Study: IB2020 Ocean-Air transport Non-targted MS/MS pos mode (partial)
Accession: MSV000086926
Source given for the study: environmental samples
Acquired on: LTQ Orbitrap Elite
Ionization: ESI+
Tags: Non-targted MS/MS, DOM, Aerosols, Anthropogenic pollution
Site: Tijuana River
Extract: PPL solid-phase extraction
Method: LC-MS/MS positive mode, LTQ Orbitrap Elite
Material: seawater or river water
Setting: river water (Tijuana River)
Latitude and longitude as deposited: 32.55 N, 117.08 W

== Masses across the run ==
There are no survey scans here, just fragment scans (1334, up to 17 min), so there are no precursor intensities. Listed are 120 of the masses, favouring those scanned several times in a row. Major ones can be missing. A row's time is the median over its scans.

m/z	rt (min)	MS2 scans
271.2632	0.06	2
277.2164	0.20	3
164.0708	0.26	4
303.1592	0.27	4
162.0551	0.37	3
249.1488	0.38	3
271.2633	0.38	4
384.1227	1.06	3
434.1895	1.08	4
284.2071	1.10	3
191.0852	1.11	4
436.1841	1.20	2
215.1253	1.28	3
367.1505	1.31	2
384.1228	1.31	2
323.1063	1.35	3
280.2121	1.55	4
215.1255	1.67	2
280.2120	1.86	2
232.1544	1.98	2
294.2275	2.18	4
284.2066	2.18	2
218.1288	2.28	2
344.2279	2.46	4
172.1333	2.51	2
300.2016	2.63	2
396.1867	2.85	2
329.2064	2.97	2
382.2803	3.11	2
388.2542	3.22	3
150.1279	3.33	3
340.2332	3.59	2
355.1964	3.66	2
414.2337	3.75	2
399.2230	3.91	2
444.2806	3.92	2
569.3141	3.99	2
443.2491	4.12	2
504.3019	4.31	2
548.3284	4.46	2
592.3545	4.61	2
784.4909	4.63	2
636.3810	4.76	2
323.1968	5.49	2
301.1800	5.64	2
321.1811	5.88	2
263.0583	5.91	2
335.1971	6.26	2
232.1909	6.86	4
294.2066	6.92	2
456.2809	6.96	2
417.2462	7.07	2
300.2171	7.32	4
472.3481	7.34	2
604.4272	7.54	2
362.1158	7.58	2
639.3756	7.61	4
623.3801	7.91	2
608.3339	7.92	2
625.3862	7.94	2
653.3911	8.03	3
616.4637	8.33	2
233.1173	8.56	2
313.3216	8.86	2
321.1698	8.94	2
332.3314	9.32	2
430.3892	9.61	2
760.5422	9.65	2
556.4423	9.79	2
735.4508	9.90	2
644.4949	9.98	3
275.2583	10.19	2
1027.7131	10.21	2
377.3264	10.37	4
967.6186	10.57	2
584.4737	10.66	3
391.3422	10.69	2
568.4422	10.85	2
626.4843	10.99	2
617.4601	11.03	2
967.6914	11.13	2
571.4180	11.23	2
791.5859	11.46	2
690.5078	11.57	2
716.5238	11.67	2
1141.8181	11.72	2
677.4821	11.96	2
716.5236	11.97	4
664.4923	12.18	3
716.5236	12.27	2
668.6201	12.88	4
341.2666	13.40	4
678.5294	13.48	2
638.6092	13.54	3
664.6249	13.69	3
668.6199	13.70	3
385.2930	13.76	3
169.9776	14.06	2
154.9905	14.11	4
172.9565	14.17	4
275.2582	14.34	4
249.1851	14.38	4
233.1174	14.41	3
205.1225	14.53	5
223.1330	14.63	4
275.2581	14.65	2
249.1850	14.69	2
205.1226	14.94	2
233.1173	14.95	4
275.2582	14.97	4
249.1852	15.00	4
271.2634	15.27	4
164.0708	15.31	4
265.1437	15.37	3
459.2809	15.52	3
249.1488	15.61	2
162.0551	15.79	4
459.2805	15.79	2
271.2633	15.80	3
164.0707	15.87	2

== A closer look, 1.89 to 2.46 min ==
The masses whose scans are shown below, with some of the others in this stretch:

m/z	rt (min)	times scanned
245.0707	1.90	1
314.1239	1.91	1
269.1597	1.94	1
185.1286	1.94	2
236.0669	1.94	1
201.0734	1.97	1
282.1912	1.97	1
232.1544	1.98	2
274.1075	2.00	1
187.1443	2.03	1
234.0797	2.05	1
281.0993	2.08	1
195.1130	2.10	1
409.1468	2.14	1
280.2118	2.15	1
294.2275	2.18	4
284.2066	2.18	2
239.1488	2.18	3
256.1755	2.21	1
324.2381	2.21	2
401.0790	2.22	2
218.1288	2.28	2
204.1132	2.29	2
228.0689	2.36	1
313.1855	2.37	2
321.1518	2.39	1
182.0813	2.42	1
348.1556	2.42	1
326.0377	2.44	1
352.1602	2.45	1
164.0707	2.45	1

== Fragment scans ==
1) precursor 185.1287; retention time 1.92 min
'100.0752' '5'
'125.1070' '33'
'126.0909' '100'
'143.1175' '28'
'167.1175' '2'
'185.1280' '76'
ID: The ion is C9H17N2O2+.
Peak formulas, by exact mass:
  m/z 100.0752 C5H10NO+
  m/z 125.1070 C7H13N2+
  m/z 126.0909 C7H12NO+
  m/z 143.1175 C7H15N2O+
  m/z 185.1280 C9H17N2O2+ precursor

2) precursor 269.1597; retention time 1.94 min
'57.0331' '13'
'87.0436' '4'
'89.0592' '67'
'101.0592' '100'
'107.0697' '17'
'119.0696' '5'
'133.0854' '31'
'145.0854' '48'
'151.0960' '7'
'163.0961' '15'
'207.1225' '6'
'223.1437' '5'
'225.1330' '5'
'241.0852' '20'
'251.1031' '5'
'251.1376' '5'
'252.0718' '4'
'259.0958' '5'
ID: Ion C11H25O7+, likely [M+H]+ of C11H24O7; structure open. Likely class: Glycerolipids.
Ranked candidates for C11H24O7 [M+H]+:
  1,3-bis[2-(2-hydroxyethoxy)ethoxy]propan-2-ol, OCCOCCOCC(O)COCCOCCO: 0.15
  OCCOCCOCCOCC(O)COCCO (in silico): 0.08
  OCCOCCOCCOCCOCC(O)CO: 0.08
  2-[2-[1,3-bis(2-hydroxyethoxy)propan-2-yloxy]ethoxy]ethanol, OCCOCCOC(COCCO)COCCO: 0.04
  none of these: 0.65
Peak formulas, by exact mass:
  m/z 57.0331 C3H5O+
  m/z 87.0436 C4H7O2+
  m/z 89.0592 C4H9O2+
  m/z 101.0592 C5H9O2+
  m/z 107.0697 C4H11O3+
  m/z 119.0696 C5H11O3+
  m/z 133.0854 C6H13O3+
  m/z 145.0854 C7H13O3+
  m/z 151.0960 C6H15O4+
  m/z 163.0961 C7H15O4+
  m/z 207.1225 C9H19O5+
  m/z 225.1330 C9H21O6+

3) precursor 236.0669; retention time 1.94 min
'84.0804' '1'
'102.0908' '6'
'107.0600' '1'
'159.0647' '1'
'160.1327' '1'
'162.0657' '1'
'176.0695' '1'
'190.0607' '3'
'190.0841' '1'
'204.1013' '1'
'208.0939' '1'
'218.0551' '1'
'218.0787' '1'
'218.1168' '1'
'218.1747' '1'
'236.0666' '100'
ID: Ion formula probably C10H10N3O4+. The call may need more than this one scan.

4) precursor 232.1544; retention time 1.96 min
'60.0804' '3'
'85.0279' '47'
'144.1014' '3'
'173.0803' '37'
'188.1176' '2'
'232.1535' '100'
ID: Fragments are those of a acylcarnitine. Mass fits CAR 4:0, C11H21NO4, as [M+H]+. The spectrum gives chain length, not branching or attachment site.
Peak formulas, by exact mass:
  m/z 60.0804 C3H10N+
  m/z 85.0279 C4H5O2+
  m/z 144.1014 C7H14NO2+
  m/z 173.0803 C8H13O4+
  m/z 232.1535 C11H22NO4+ precursor

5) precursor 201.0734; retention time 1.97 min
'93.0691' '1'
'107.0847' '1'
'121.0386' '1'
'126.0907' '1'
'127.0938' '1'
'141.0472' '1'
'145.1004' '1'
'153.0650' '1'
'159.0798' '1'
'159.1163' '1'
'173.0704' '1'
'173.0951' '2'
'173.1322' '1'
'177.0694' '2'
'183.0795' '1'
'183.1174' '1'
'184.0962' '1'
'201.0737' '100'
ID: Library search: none. Formula: undetermined. Small ions: 153.0650 C7H9N2O2+, 93.0691 C7H9+.

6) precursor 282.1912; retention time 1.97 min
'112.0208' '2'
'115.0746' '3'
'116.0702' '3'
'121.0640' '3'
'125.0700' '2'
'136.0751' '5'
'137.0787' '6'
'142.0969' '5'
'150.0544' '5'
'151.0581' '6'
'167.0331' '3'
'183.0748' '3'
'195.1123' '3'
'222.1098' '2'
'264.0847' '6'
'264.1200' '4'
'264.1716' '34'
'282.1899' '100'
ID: Ion formula probably C12H28NO6+. This ion alone may not settle the call.

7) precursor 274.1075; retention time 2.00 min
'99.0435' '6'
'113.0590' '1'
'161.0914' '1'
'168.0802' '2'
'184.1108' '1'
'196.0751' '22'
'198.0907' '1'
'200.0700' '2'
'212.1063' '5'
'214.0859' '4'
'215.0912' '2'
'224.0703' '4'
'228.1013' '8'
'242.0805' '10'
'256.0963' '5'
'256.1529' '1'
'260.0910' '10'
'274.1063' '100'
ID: The ion is C15H16NO4+.
Peak formulas, by exact mass:
  m/z 99.0435 C5H7O2+
  m/z 113.0590 C6H9O2+
  m/z 168.0802 C12H10N+
  m/z 196.0751 C13H10NO+
  m/z 198.0907 C13H12NO+
  m/z 200.0700 C12H10NO2+
  m/z 212.1063 C14H14NO+
  m/z 214.0859 C13H12NO2+
  m/z 224.0703 C14H10NO2+
  m/z 228.1013 C14H14NO2+
  m/z 242.0805 C14H12NO3+
  m/z 256.0963 C15H14NO3+
  m/z 260.0910 C14H14NO4+
  m/z 274.1063 C15H16NO4+ precursor

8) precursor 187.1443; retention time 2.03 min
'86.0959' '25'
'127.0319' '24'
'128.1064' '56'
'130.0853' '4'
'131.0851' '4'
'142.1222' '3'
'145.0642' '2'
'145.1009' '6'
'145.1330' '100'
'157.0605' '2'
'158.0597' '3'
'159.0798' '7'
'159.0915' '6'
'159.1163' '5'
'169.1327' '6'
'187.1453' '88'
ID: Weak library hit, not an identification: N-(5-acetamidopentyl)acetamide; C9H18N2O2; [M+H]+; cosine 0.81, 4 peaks. Ranked ion formulas (unconfirmed): C9H19N2O2+, score 0.89. Top candidate: [M+H]+ of C9H18N2O2. If C9H19N2O2+: peaks explained: 169.1327 C9H17N2O+, 145.1330 C7H17N2O+, 130.0853 C6H12NO2+, 128.1064 C7H14NO+, 86.0959 C5H12N+. Mass differences fit C2H2O to 145.1330.

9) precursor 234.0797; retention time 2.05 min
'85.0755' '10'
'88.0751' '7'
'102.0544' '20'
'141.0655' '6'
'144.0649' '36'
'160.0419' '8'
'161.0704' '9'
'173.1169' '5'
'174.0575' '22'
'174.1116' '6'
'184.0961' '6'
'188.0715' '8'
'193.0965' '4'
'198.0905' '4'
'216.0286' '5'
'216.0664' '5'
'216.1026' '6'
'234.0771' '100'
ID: Ion formula probably C9H16NO4S+.
Peak formulas, by exact mass:
  m/z 88.0751 C4H10NO+
  m/z 102.0544 C4H8NO2+
  m/z 144.0649 C6H10NO3+
  m/z 160.0419 C6H10NO2S+
  m/z 174.0575 C7H12NO2S+
  m/z 174.1116 C8H16NO3+
  m/z 184.0961 C9H14NO3+
  m/z 234.0771 C9H16NO4S+ precursor

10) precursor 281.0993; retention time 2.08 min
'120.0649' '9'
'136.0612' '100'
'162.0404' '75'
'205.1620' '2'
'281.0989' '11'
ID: [M+H]+ of C10H12N6O4; best candidate, uncertain: 3-hydroxy-2-(7H-purin-6-ylcarbamoylamino)butanoic acid, CC(O)C(NC(=O)Nc1ncnc2nc[nH]c12)C(=O)O.
Ranked candidates for C10H12N6O4 [M+H]+:
  3-hydroxy-2-(7H-purin-6-ylcarbamoylamino)butanoic acid, CC(O)C(NC(=O)Nc1ncnc2nc[nH]c12)C(=O)O: 0.66
  none of these: 0.34
Peak formulas, by exact mass:
  m/z 120.0649 C4H10NO3+
  m/z 136.0612 C5H6N5+
  m/z 162.0404 C6H4N5O+
  m/z 281.0989 C10H13N6O4+ precursor

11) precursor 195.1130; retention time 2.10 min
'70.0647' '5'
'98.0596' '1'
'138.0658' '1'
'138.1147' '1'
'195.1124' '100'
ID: [M+H]+ of C10H14N2O2; a weak lead is O=C1C2CCCN2C(=O)C2CCCN12 or something close to it. Likely class: Carboxylic acids and derivatives.
Peak formulas, by exact mass:
  m/z 70.0647 C4H8N+
  m/z 98.0596 C5H8NO+
  m/z 195.1124 C10H15N2O2+ precursor

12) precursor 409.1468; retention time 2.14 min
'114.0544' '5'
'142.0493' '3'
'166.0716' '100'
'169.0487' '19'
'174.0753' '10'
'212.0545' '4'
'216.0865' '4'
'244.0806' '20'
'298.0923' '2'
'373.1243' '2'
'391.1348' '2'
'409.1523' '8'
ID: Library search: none. Ranked ion formulas (unconfirmed): C16H21N6O7+, score 0.77. Top candidate: [M+H]+ of C16H20N6O7. If C16H21N6O7+: peaks explained: 244.0806 C10H14NO6+, 174.0753 C7H12NO4+, 169.0487 C8H9O4+, 166.0716 C6H8N5O+, 114.0544 C5H8NO2+.

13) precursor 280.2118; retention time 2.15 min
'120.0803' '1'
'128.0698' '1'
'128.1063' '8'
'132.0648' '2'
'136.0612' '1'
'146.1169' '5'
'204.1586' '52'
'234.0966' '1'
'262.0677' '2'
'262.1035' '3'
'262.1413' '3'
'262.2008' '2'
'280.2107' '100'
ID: Ion C13H30NO5+, likely [M+H]+ of C13H29NO5; structure open. A better scan would help confirm this.
Peak formulas, by exact mass:
  m/z 128.1063 C7H14NO+
  m/z 146.1169 C7H16NO2+
  m/z 204.1586 C10H22NO3+
  m/z 280.2107 C13H30NO5+ precursor

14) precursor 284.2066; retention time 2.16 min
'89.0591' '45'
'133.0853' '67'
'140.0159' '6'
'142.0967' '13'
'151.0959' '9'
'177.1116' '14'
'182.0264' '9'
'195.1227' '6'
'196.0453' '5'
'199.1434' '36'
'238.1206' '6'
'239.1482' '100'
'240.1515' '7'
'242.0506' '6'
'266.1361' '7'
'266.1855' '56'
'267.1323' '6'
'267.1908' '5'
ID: Ion formula probably C12H30NO6+.
Peak formulas, by exact mass:
  m/z 89.0591 C4H9O2+
  m/z 133.0853 C6H13O3+
  m/z 151.0959 C6H15O4+
  m/z 195.1227 C8H19O5+
  m/z 239.1482 C10H23O6+

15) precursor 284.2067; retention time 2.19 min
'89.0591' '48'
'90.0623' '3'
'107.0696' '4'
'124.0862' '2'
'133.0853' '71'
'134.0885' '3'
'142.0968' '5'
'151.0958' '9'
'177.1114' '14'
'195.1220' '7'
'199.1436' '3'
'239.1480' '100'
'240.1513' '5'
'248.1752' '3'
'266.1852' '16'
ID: Ion formula probably C12H30NO6+.
Peak formulas, by exact mass:
  m/z 89.0591 C4H9O2+
  m/z 107.0696 C4H11O3+
  m/z 133.0853 C6H13O3+
  m/z 151.0958 C6H15O4+
  m/z 195.1220 C8H19O5+
  m/z 239.1480 C10H23O6+

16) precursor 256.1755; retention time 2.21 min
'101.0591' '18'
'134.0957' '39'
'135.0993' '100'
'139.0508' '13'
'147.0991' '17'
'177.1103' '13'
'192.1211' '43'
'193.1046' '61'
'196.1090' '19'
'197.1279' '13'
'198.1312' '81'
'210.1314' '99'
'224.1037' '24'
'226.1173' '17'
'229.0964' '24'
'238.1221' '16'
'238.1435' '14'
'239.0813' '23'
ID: Ion formula probably C10H26NO6+. This ion alone may not settle the call.

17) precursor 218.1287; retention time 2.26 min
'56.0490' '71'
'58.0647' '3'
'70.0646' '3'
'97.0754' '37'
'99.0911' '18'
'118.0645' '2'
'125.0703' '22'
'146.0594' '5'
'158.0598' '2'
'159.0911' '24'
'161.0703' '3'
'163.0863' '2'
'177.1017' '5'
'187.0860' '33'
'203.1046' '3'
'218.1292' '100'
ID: [M+H]+ of C12H15N3O, probably Noramidopyrine, CNc1c(C)n(C)n(-c2ccccc2)c1=O. Likely class: Azoles.
Ranked candidates for C12H15N3O [M+H]+:
  Noramidopyrine, CNc1c(C)n(C)n(-c2ccccc2)c1=O: 0.80
  none of these: 0.20
Peak formulas, by exact mass:
  m/z 56.0490 C3H6N+
  m/z 58.0647 C3H8N+
  m/z 97.0754 C5H9N2+
  m/z 99.0911 C5H11N2+
  m/z 125.0703 C6H9N2O+
  m/z 146.0594 C9H8NO+
  m/z 159.0911 C10H11N2+
  m/z 177.1017 C10H13N2O+
  m/z 187.0860 C11H11N2O+
  m/z 218.1292 C12H16N3O+ precursor

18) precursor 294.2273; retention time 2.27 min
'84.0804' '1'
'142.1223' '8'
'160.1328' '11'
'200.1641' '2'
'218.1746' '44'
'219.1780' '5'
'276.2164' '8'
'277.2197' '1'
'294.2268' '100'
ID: Ion C14H32NO5+, likely [M+H]+ of C14H31NO5; structure open.
Peak formulas, by exact mass:
  m/z 142.1223 C8H16NO+
  m/z 160.1328 C8H18NO2+
  m/z 200.1641 C11H22NO2+
  m/z 218.1746 C11H24NO3+
  m/z 276.2164 C14H30NO4+
  m/z 294.2268 C14H32NO5+ precursor

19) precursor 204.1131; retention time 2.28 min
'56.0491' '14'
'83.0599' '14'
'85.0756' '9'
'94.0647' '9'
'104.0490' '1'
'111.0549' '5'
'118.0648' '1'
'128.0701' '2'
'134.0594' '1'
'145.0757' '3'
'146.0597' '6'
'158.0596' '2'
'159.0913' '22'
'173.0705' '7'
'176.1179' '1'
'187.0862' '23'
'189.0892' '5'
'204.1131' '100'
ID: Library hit: 4-Aminoantipyrine; C11H13N3O; [M+H]+; Cc1c(N)c(=O)n(-c2ccccc2)n1C. Compound class: Azoles.
Peak formulas, by exact mass:
  m/z 56.0491 C3H6N+
  m/z 83.0599 C4H7N2+
  m/z 85.0756 C4H9N2+
  m/z 94.0647 C6H8N+
  m/z 104.0490 C7H6N+
  m/z 111.0549 C5H7N2O+
  m/z 118.0648 C8H8N+
  m/z 145.0757 C9H9N2+
  m/z 146.0597 C9H8NO+
  m/z 158.0596 C10H8NO+
  m/z 159.0913 C10H11N2+
  m/z 173.0705 C10H9N2O+
  m/z 176.1179 C10H14N3+
  m/z 187.0862 C11H11N2O+
  m/z 204.1131 C11H14N3O+ precursor

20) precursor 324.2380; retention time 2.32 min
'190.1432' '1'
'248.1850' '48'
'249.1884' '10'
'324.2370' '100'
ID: Ion C15H34NO6+, likely [M+H]+ of C15H33NO6; structure open. Likely class: Organonitrogen compounds.
Ranked candidates for C15H33NO6 [M+H]+:
  CC(O)COCCN(CCOCC(C)O)CCOCC(C)O: 0.28
  Tris(2-(2-methoxyethoxy)ethyl)amine, COCCOCCN(CCOCCOC)CCOCCOC: 0.19
  OCCCOCCN(CCOCCCO)CCOCCCO: 0.11
  CC(CO)OCCN(CCOC(C)CO)CCOC(C)CO: 0.09
  none of these: 0.33
Peak formulas, by exact mass:
  m/z 248.1850 C12H26NO4+
  m/z 324.2370 C15H34NO6+ precursor

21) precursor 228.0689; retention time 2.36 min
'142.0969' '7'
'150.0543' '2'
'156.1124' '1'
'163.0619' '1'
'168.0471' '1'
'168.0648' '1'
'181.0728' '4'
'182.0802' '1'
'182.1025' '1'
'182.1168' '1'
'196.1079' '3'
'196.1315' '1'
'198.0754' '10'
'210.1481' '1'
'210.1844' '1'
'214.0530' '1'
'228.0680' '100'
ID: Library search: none. Formula: undetermined. Small ions: 168.0648 C8H10NO3+.

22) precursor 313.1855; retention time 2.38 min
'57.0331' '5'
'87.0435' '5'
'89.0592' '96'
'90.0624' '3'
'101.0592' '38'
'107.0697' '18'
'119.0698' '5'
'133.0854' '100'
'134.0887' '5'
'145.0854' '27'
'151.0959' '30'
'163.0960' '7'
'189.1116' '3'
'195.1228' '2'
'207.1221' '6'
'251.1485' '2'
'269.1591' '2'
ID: Ion C13H29O8+, likely [M+H]+ of C13H28O8; structure open. Likely class: Glycerolipids.
Peak formulas, by exact mass:
  m/z 57.0331 C3H5O+
  m/z 87.0435 C4H7O2+
  m/z 89.0592 C4H9O2+
  m/z 101.0592 C5H9O2+
  m/z 107.0697 C4H11O3+
  m/z 119.0698 C5H11O3+
  m/z 133.0854 C6H13O3+
  m/z 145.0854 C7H13O3+
  m/z 151.0959 C6H15O4+
  m/z 163.0960 C7H15O4+
  m/z 207.1221 C9H19O5+

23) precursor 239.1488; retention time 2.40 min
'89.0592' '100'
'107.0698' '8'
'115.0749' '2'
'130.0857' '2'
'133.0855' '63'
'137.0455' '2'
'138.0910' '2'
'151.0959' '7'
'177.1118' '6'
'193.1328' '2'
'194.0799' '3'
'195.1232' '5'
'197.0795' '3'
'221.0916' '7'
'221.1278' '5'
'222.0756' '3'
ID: [M+H]+ of C10H22O6, probably pentaethylene glycol, OCCOCCOCCOCCOCCO. Likely class: Organooxygen compounds.
Ranked candidates for C10H22O6 [M+H]+:
  pentaethylene glycol, OCCOCCOCCOCCOCCO: 0.82
  none of these: 0.18
Peak formulas, by exact mass:
  m/z 89.0592 C4H9O2+
  m/z 107.0698 C4H11O3+
  m/z 133.0855 C6H13O3+
  m/z 151.0959 C6H15O4+
  m/z 177.1118 C8H17O4+

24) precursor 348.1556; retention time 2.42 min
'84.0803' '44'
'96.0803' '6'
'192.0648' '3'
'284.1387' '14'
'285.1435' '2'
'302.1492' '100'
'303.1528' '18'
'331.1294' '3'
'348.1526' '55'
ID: Ion C17H22N3O5+, likely [M+H]+ of C17H21N3O5; structure open.
Peak formulas, by exact mass:
  m/z 84.0803 C5H10N+
  m/z 96.0803 C6H10N+
  m/z 284.1387 C16H18N3O2+
  m/z 302.1492 C16H20N3O3+
  m/z 348.1526 C17H22N3O5+ precursor

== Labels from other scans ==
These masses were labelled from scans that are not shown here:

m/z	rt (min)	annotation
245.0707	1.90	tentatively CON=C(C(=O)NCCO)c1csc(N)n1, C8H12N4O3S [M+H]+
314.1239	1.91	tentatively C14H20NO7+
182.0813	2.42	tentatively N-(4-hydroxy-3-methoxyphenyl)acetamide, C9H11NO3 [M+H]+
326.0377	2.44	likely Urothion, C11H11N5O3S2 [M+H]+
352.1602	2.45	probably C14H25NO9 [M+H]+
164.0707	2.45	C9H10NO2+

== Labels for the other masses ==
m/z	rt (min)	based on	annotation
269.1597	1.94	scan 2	probably C11H24O7 [M+H]+
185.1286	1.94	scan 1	C9H17N2O2+
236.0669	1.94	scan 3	tentatively C10H10N3O4+
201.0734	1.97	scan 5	unknown
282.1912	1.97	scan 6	tentatively C12H28NO6+
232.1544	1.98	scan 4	CAR 4:0, C11H21NO4 [M+H]+
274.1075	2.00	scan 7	C15H16NO4+
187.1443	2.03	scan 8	unknown
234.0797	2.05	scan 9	tentatively C9H16NO4S+
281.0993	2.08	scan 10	tentatively 3-hydroxy-2-(7H-purin-6-ylcarbamoylamino)butanoic acid, C10H12N6O4 [M+H]+
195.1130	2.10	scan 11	tentatively O=C1C2CCCN2C(=O)C2CCCN12 or an isomer, C10H14N2O2 [M+H]+
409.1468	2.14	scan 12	unknown
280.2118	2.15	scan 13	probably C13H29NO5 [M+H]+
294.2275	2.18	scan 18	probably C14H31NO5 [M+H]+
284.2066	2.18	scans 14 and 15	tentatively C12H30NO6+
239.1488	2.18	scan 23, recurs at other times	likely pentaethylene glycol, C10H22O6 [M+H]+, usually a lab contaminant (perhaps background, or a peak's tail)
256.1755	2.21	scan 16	tentatively C10H26NO6+, in a PEG-type series, so probably a contaminant
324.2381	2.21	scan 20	probably C15H33NO6 [M+H]+
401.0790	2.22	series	likely a PEG-type polymer or detergent, in a series 44.026 Da apart in neutral mass
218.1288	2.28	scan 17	likely Noramidopyrine, C12H15N3O [M+H]+
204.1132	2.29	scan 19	putatively 4-Aminoantipyrine, C11H13N3O [M+H]+
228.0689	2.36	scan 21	unknown
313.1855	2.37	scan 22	probably C13H28O8 [M+H]+
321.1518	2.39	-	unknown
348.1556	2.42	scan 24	probably C17H21N3O5 [M+H]+